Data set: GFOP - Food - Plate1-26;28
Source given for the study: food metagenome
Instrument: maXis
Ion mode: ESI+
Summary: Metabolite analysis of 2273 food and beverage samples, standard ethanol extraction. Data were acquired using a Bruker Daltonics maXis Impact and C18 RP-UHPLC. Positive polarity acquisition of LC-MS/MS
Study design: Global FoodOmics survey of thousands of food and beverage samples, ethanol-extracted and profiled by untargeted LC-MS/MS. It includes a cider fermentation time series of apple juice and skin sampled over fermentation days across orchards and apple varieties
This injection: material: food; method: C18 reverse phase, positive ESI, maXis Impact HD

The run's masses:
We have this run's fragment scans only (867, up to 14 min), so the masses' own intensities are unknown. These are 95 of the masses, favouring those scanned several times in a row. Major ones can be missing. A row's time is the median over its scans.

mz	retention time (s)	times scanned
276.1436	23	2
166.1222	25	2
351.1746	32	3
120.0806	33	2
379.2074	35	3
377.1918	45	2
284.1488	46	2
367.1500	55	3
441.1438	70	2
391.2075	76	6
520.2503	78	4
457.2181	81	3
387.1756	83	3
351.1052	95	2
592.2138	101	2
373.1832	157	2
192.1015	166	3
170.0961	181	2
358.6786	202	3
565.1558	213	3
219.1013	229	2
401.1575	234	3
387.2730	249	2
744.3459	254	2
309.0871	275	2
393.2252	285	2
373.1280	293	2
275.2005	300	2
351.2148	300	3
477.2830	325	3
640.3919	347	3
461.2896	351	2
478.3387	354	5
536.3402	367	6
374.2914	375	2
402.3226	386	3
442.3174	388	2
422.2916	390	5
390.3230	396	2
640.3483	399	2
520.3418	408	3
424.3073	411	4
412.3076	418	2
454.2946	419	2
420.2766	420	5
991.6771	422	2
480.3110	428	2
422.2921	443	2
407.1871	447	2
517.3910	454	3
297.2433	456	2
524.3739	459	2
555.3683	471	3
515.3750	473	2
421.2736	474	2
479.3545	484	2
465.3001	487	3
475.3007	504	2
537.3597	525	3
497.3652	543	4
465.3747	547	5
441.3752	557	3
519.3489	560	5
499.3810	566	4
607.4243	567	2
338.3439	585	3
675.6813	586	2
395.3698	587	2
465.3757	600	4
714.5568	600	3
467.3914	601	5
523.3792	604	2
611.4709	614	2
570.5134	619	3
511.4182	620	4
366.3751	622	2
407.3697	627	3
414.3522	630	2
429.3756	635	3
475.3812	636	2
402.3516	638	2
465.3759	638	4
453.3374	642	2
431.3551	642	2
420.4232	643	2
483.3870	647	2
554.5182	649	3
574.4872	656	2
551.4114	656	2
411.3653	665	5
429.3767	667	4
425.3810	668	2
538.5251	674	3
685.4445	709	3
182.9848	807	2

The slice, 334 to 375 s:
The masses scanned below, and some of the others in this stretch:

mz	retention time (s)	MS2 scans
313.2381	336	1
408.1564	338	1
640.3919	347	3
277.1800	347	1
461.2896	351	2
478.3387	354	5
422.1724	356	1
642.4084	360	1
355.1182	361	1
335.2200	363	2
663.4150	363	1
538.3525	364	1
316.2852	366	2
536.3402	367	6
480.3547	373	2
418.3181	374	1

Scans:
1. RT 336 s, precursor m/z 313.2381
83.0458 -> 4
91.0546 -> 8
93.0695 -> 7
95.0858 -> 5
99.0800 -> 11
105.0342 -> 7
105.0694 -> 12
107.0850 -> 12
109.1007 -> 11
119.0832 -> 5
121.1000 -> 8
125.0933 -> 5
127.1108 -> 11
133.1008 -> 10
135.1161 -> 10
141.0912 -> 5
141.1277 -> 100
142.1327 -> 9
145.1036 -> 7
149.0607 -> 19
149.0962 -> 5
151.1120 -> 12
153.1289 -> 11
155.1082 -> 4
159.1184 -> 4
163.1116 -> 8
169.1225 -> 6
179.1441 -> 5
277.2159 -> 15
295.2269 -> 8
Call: Composition C18H33O4+; not identified further.
Annotated peaks: 91.0546 C7H7+; 93.0695 C7H9+; 95.0858 C7H11+; 99.0800 C6H11O+; 105.0342 C7H5O+; 105.0694 C8H9+; 107.0850 C8H11+; 109.1007 C8H13+; 121.1000 C9H13+; 127.1108 C8H15O+; 133.1008 C10H13+; 135.1161 C10H15+; 141.0912 C8H13O2+; 141.1277 C9H17O+; 149.0607 C9H9O2+; 149.0962 C10H13O+; 151.1120 C10H15O+; 153.1289 C10H17O+; 155.1082 C9H15O2+; 159.1184 C12H15+; 163.1116 C11H15O+; 169.1225 C10H17O2+; 179.1441 C12H19O+; 277.2159 C18H29O2+; 295.2269 C18H31O3+

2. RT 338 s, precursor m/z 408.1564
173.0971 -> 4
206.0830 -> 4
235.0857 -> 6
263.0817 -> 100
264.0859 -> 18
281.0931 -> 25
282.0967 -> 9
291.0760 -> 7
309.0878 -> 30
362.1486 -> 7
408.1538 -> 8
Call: Ion C22H22N3O5+, likely [M+H]+ of C22H21N3O5; structure open. A better scan would help confirm this.
Annotated peaks: 173.0971 C12H13O+; 206.0830 C11H12NO3+; 235.0857 C15H11N2O+; 263.0817 C16H11N2O2+; 291.0760 C17H11N2O3+; 309.0878 C17H13N2O4+; 362.1486 C21H20N3O3+; 408.1538 precursor
Chance of each structure for C22H21N3O5 [M+H]+: CC(C)C(NC(=O)c1cc2c([nH]c3ccccc32)c(-c2ccc(CO)o2)n1)C(=O)O (in silico), p=21%; other, p=79%

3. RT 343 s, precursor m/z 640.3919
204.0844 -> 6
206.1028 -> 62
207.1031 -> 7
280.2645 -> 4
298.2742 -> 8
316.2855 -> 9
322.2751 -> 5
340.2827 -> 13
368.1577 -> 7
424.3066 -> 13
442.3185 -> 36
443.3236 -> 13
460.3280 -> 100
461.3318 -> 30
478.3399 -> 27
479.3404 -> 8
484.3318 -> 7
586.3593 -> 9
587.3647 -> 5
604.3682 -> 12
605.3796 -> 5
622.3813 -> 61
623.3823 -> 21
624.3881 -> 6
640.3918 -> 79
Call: Ion C30H58NO13+, likely [M+H]+ of C30H57NO13; structure open.
Annotated peaks: 206.1028 C8H16NO5+; 207.1031 C12H15O3+; 280.2645 C18H34NO+; 298.2742 C18H36NO2+; 316.2855 C18H38NO3+; 322.2751 C20H36NO2+; 340.2827 C20H38NO3+; 368.1577 C14H26NO10+; 442.3185 C24H44NO6+; 460.3280 C24H46NO7+; 478.3399 C24H48NO8+; 586.3593 C30H52NO10+; 587.3647 C27H55O13+; 604.3682 C30H54NO11+; 622.3813 C30H56NO12+; 640.3918 precursor
Chance of each structure for C30H57NO13 [M+H]+: CCCCCCCCCCCCC(O)C=CC(O)C(N)C(O)C1OC(CO)C(OC2OC(CO)C(O)C(O)C2O)C(O)C1O, p=8%; CCCCCCCCCCCCCC=CC(O)C(N)C(O)C1(CO)OC(OC2C(CO)OC(O)C(O)C2O)C(O)C(O)C1O, p=6%; other, p=86%

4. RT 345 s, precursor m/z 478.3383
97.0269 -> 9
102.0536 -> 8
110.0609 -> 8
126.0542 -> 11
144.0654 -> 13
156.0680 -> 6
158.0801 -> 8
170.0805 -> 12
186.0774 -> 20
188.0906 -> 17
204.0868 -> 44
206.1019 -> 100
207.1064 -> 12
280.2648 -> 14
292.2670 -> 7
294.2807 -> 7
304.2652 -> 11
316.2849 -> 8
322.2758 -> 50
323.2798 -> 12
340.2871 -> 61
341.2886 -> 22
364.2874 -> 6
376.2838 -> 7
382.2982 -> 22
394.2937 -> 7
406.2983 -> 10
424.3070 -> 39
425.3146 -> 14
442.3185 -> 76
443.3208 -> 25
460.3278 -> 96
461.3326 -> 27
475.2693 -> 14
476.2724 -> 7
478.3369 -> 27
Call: Ion C24H48NO8+, likely [M+H]+ of C24H47NO8; structure open.
Annotated peaks: 97.0269 C5H5O2+; 102.0536 C4H8NO2+; 110.0609 C6H8NO+; 126.0542 C6H8NO2+; 144.0654 C6H10NO3+; 158.0801 C7H12NO3+; 170.0805 C8H12NO3+; 186.0774 C8H12NO4+; 188.0906 C8H14NO4+; 204.0868 C8H14NO5+; 206.1019 C8H16NO5+; 280.2648 C18H34NO+; 294.2807 C19H36NO+; 316.2849 C18H38NO3+; 340.2871 C20H38NO3+; 364.2874 C22H38NO3+; 376.2838 C23H38NO3+; 382.2982 C22H40NO4+; 394.2937 C23H40NO4+; 406.2983 C24H40NO4+; 424.3070 C24H42NO5+; 442.3185 C24H44NO6+; 460.3278 C24H46NO7+; 478.3369 precursor

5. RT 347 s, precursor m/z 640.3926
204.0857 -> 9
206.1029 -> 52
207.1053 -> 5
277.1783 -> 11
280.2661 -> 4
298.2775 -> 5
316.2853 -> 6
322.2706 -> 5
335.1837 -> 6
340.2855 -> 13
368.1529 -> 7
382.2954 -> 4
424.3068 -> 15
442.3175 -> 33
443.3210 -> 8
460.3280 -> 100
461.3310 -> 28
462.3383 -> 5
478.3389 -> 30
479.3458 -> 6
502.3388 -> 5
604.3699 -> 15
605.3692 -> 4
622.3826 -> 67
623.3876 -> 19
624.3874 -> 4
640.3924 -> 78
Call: Ion C30H58NO13+, likely [M+H]+ of C30H57NO13; structure open.
Annotated peaks: 204.0857 C8H14NO5+; 206.1029 C8H16NO5+; 277.1783 C17H25O3+; 280.2661 C18H34NO+; 298.2775 C18H36NO2+; 316.2853 C18H38NO3+; 322.2706 C20H36NO2+; 335.1837 C19H27O5+; 340.2855 C20H38NO3+; 368.1529 C14H26NO10+; 382.2954 C22H40NO4+; 442.3175 C24H44NO6+; 460.3280 C24H46NO7+; 462.3383 C24H48NO7+; 478.3389 C24H48NO8+; 502.3388 C26H48NO8+; 604.3699 C30H54NO11+; 622.3826 C30H56NO12+; 640.3924 precursor
Chance of each structure for C30H57NO13 [M+H]+: CCCCCCCCCCCCC(O)C=CC(O)C(N)C(O)C1OC(CO)C(OC2OC(CO)C(O)C(O)C2O)C(O)C1O, p=8%; CCCCCCCCCCCCCC=CC(O)C(N)C(O)C1(CO)OC(OC2C(CO)OC(O)C(O)C2O)C(O)C(O)C1O, p=6%; other, p=86%

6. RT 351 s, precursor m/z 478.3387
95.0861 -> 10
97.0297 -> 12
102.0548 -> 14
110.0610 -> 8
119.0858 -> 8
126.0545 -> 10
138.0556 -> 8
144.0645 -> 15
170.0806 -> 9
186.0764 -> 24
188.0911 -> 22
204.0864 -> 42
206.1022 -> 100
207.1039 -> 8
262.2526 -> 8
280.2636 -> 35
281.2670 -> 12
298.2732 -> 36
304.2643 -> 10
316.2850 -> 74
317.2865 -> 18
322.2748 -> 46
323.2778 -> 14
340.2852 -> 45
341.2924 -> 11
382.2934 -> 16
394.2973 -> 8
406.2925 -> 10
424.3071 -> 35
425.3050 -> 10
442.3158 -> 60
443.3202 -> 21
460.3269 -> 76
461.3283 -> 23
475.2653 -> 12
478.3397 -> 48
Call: Ion C24H48NO8+, likely [M+H]+ of C24H47NO8; structure open. A better scan would help confirm this.
Annotated peaks: 95.0861 C7H11+; 97.0297 C5H5O2+; 102.0548 C4H8NO2+; 110.0610 C6H8NO+; 119.0858 C9H11+; 126.0545 C6H8NO2+; 138.0556 C7H8NO2+; 144.0645 C6H10NO3+; 170.0806 C8H12NO3+; 186.0764 C8H12NO4+; 188.0911 C8H14NO4+; 204.0864 C8H14NO5+; 206.1022 C8H16NO5+; 262.2526 C18H32N+; 280.2636 C18H34NO+; 298.2732 C18H36NO2+; 316.2850 C18H38NO3+; 340.2852 C20H38NO3+; 382.2934 C22H40NO4+; 394.2973 C23H40NO4+; 424.3071 C24H42NO5+; 442.3158 C24H44NO6+; 460.3269 C24H46NO7+; 478.3397 precursor

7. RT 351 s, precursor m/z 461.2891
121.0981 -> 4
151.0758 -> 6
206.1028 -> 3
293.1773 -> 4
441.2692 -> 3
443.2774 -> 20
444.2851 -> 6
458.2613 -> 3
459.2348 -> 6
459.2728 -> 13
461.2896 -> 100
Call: Precursor loses H2O to 443.2774. Formula candidates: C28H37N4O2+, score 0.19.

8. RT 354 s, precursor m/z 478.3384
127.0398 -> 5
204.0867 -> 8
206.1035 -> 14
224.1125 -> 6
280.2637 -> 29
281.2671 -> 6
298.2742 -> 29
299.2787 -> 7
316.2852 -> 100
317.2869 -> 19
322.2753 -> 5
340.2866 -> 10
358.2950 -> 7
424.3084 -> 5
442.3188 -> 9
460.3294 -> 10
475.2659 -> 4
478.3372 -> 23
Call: Ion C24H48NO8+, likely [M+H]+ of C24H47NO8; structure open.
Annotated peaks: 127.0398 C6H7O3+; 204.0867 C8H14NO5+; 206.1035 C8H16NO5+; 224.1125 C8H18NO6+; 280.2637 C18H34NO+; 298.2742 C18H36NO2+; 316.2852 C18H38NO3+; 340.2866 C20H38NO3+; 358.2950 C20H40NO4+; 424.3084 C24H42NO5+; 442.3188 C24H44NO6+; 460.3294 C24H46NO7+; 478.3372 precursor

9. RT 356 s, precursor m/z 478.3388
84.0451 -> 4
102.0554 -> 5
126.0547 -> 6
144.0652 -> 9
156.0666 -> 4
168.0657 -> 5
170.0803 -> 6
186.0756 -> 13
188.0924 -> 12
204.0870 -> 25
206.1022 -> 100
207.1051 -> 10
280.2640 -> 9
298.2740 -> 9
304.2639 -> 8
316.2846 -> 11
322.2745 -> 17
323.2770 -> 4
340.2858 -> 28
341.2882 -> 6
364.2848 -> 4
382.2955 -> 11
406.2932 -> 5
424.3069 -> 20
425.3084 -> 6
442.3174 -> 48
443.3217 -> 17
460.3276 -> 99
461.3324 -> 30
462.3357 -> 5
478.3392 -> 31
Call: Ion C24H48NO8+, likely [M+H]+ of C24H47NO8; structure open.
Annotated peaks: 84.0451 C4H6NO+; 102.0554 C4H8NO2+; 126.0547 C6H8NO2+; 144.0652 C6H10NO3+; 156.0666 C7H10NO3+; 168.0657 C8H10NO3+; 170.0803 C8H12NO3+; 186.0756 C8H12NO4+; 188.0924 C8H14NO4+; 204.0870 C8H14NO5+; 206.1022 C8H16NO5+; 280.2640 C18H34NO+; 298.2740 C18H36NO2+; 316.2846 C18H38NO3+; 340.2858 C20H38NO3+; 364.2848 C22H38NO3+; 382.2955 C22H40NO4+; 406.2932 C24H40NO4+; 424.3069 C24H42NO5+; 442.3174 C24H44NO6+; 460.3276 C24H46NO7+; 478.3392 precursor

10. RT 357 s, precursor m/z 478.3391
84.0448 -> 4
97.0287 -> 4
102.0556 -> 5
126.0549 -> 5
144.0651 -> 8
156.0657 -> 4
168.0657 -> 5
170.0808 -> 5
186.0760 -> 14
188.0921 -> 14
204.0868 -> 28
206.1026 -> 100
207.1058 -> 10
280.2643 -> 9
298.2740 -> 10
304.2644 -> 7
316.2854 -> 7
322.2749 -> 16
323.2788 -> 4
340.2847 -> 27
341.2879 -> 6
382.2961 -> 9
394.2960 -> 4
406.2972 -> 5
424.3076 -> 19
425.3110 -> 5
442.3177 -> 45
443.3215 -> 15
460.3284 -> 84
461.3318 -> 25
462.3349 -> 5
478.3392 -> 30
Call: Ion C24H48NO8+, likely [M+H]+ of C24H47NO8; structure open.
Annotated peaks: 84.0448 C4H6NO+; 97.0287 C5H5O2+; 102.0556 C4H8NO2+; 126.0549 C6H8NO2+; 144.0651 C6H10NO3+; 156.0657 C7H10NO3+; 168.0657 C8H10NO3+; 170.0808 C8H12NO3+; 186.0760 C8H12NO4+; 188.0921 C8H14NO4+; 204.0868 C8H14NO5+; 206.1026 C8H16NO5+; 280.2643 C18H34NO+; 298.2740 C18H36NO2+; 316.2854 C18H38NO3+; 340.2847 C20H38NO3+; 382.2961 C22H40NO4+; 394.2960 C23H40NO4+; 406.2972 C24H40NO4+; 424.3076 C24H42NO5+; 442.3177 C24H44NO6+; 460.3284 C24H46NO7+; 478.3392 precursor

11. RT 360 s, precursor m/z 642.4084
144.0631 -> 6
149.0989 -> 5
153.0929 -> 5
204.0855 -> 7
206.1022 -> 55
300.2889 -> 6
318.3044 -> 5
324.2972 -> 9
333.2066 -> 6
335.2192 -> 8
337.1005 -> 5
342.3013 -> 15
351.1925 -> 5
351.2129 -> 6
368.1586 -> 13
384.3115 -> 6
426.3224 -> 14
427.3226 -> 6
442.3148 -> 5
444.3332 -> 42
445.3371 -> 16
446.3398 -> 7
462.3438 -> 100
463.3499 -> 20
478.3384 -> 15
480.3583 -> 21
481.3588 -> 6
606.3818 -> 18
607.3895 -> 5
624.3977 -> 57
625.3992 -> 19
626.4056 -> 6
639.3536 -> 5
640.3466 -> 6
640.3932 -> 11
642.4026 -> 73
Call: Ion C30H60NO13+, likely [M+H]+ of C30H59NO13; structure open.
Annotated peaks: 153.0929 C9H13O2+; 204.0855 C8H14NO5+; 206.1022 C8H16NO5+; 300.2889 C18H38NO2+; 333.2066 C20H29O4+; 335.2192 C20H31O4+; 342.3013 C20H40NO3+; 351.1925 C23H27O3+; 368.1586 C14H26NO10+; 384.3115 C22H42NO4+; 444.3332 C24H46NO6+; 462.3438 C24H48NO7+; 478.3384 C24H48NO8+; 480.3583 C24H50NO8+; 606.3818 C30H56NO11+; 624.3977 C30H58NO12+; 642.4026 precursor
Chance of each structure for C30H59NO13 [M+H]+: CCCCCCCCCCCCCCC(O)C(O)C(N)C(O)C1OC(CO)C(OC2OC(CO)C(O)C(O)C2O)C(O)C1O, p=14%; CCCCCCCCCCCCCCCC(O)C(N)C(O)C1(CO)OC(OC2C(CO)OC(O)C(O)C2O)C(O)C(O)C1O, p=8%; CCCCCCCCCCCCCCC(O)C(O)C(CO)NCC1(O)OCC(O)C(OC2OC(CO)C(O)C(O)C2O)C1O, p=6%; other, p=72%

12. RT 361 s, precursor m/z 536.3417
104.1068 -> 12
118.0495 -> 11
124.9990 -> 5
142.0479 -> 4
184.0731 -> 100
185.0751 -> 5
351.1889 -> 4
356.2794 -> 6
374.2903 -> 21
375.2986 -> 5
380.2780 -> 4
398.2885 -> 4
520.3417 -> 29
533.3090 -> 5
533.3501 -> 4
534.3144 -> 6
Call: Precursor loses C6H10O5 to 374.2903. By mass alone: 118.0495 C4H8NO3+, 104.1068 C5H14NO+.

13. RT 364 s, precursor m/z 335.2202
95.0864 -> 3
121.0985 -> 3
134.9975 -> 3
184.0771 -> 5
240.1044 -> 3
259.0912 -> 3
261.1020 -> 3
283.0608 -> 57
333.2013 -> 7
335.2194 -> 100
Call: Composition C18H32NaO4+; not identified further. A better scan would help confirm this.

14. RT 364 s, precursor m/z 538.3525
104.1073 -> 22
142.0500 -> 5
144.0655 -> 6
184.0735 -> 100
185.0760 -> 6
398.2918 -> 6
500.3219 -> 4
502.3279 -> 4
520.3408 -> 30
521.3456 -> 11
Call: Ion C26H53NO8P+, likely [M+H]+ of C26H52NO8P; structure open. Likely class: Glycerophospholipids.
Annotated peaks: 104.1073 C5H14NO+; 142.0500 C6H8NO3+; 144.0655 C6H10NO3+; 184.0735 C5H15NO4P+; 398.2918 C22H40NO5+; 502.3279 C26H49NO6P+; 520.3408 C26H51NO7P+

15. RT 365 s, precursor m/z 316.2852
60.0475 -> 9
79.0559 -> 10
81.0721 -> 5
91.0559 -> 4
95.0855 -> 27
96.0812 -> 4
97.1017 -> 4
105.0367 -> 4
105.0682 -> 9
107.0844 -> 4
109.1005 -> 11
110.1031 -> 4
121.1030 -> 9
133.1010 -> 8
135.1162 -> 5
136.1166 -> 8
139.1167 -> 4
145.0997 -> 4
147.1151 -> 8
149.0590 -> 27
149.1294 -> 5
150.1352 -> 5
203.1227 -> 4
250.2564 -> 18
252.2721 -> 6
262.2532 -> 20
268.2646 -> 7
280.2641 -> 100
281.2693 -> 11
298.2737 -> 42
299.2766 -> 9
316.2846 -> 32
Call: Ion C18H38NO3+, likely [M+H]+ of C18H37NO3; structure open.
Annotated peaks: 79.0559 C6H7+; 91.0559 C7H7+; 95.0855 C7H11+; 96.0812 C6H10N+; 97.1017 C7H13+; 105.0682 C8H9+; 107.0844 C8H11+; 109.1005 C8H13+; 121.1030 C9H13+; 133.1010 C10H13+; 135.1162 C10H15+; 145.0997 C11H13+; 147.1151 C11H15+; 262.2532 C18H32N+; 268.2646 C17H34NO+; 280.2641 C18H34NO+; 298.2737 C18H36NO2+; 316.2846 precursor

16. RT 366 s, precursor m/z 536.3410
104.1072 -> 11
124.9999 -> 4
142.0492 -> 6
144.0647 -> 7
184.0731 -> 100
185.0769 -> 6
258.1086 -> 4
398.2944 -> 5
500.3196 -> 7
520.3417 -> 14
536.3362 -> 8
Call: Probably PC 18:1, C26H50NO8P, as [M+H]+. A better scan would help confirm this.
Annotated peaks: 104.1072 C5H14NO+; 124.9999 C2H6O4P+; 142.0492 C6H8NO3+; 144.0647 C6H10NO3+; 184.0731 C5H15NO4P+; 258.1086 C8H21NO6P+; 536.3362 precursor

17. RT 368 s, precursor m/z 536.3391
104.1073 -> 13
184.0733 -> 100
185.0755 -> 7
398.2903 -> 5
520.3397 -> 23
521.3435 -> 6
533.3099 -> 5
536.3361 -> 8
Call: Probably PC 18:1, C26H50NO8P, as [M+H]+. A better scan would help confirm this.
Annotated peaks: 104.1073 C5H14NO+; 184.0733 C5H15NO4P+; 398.2903 C22H40NO5+; 536.3361 precursor

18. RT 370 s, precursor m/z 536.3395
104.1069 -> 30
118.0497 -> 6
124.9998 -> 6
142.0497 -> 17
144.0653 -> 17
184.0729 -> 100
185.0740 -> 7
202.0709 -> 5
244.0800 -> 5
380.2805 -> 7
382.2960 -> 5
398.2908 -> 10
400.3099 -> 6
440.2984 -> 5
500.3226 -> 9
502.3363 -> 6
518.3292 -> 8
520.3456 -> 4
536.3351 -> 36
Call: A weak lead: LPC 18:2;O, C26H50NO8P, [M+H]+. A better scan would help confirm this.
Annotated peaks: 104.1069 C5H14NO+; 118.0497 C4H8NO3+; 124.9998 C2H6O4P+; 142.0497 C6H8NO3+; 144.0653 C6H10NO3+; 184.0729 C5H15NO4P+; 202.0709 C8H12NO5+; 380.2805 C22H38NO4+; 382.2960 C22H40NO4+; 398.2908 C22H40NO5+; 518.3292 C26H49NO7P+; 536.3351 precursor

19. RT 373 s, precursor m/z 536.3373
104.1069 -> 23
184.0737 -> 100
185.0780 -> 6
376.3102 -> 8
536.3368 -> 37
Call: A weak lead: LPC 18:2;O, C26H50NO8P, [M+H]+.
Annotated peaks: 104.1069 C5H14NO+; 184.0737 C5H15NO4P+; 536.3368 precursor

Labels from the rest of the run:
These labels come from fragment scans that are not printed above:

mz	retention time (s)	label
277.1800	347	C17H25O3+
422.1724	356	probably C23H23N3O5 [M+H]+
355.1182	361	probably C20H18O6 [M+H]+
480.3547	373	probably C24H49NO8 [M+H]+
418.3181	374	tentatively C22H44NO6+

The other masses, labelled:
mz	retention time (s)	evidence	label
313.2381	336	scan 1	C18H33O4+
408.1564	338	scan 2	probably C22H21N3O5 [M+H]+
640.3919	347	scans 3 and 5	probably C30H57NO13 [M+H]+
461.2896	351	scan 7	not assigned
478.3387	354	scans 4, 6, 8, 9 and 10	probably C24H47NO8 [M+H]+
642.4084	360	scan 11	probably C30H59NO13 [M+H]+
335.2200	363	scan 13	probably C18H32NaO4+
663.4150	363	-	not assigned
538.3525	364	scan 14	probably C26H52NO8P [M+H]+
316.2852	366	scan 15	probably C18H37NO3 [M+H]+
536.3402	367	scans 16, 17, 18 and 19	likely PC 18:1, C26H50NO8P [M+H]+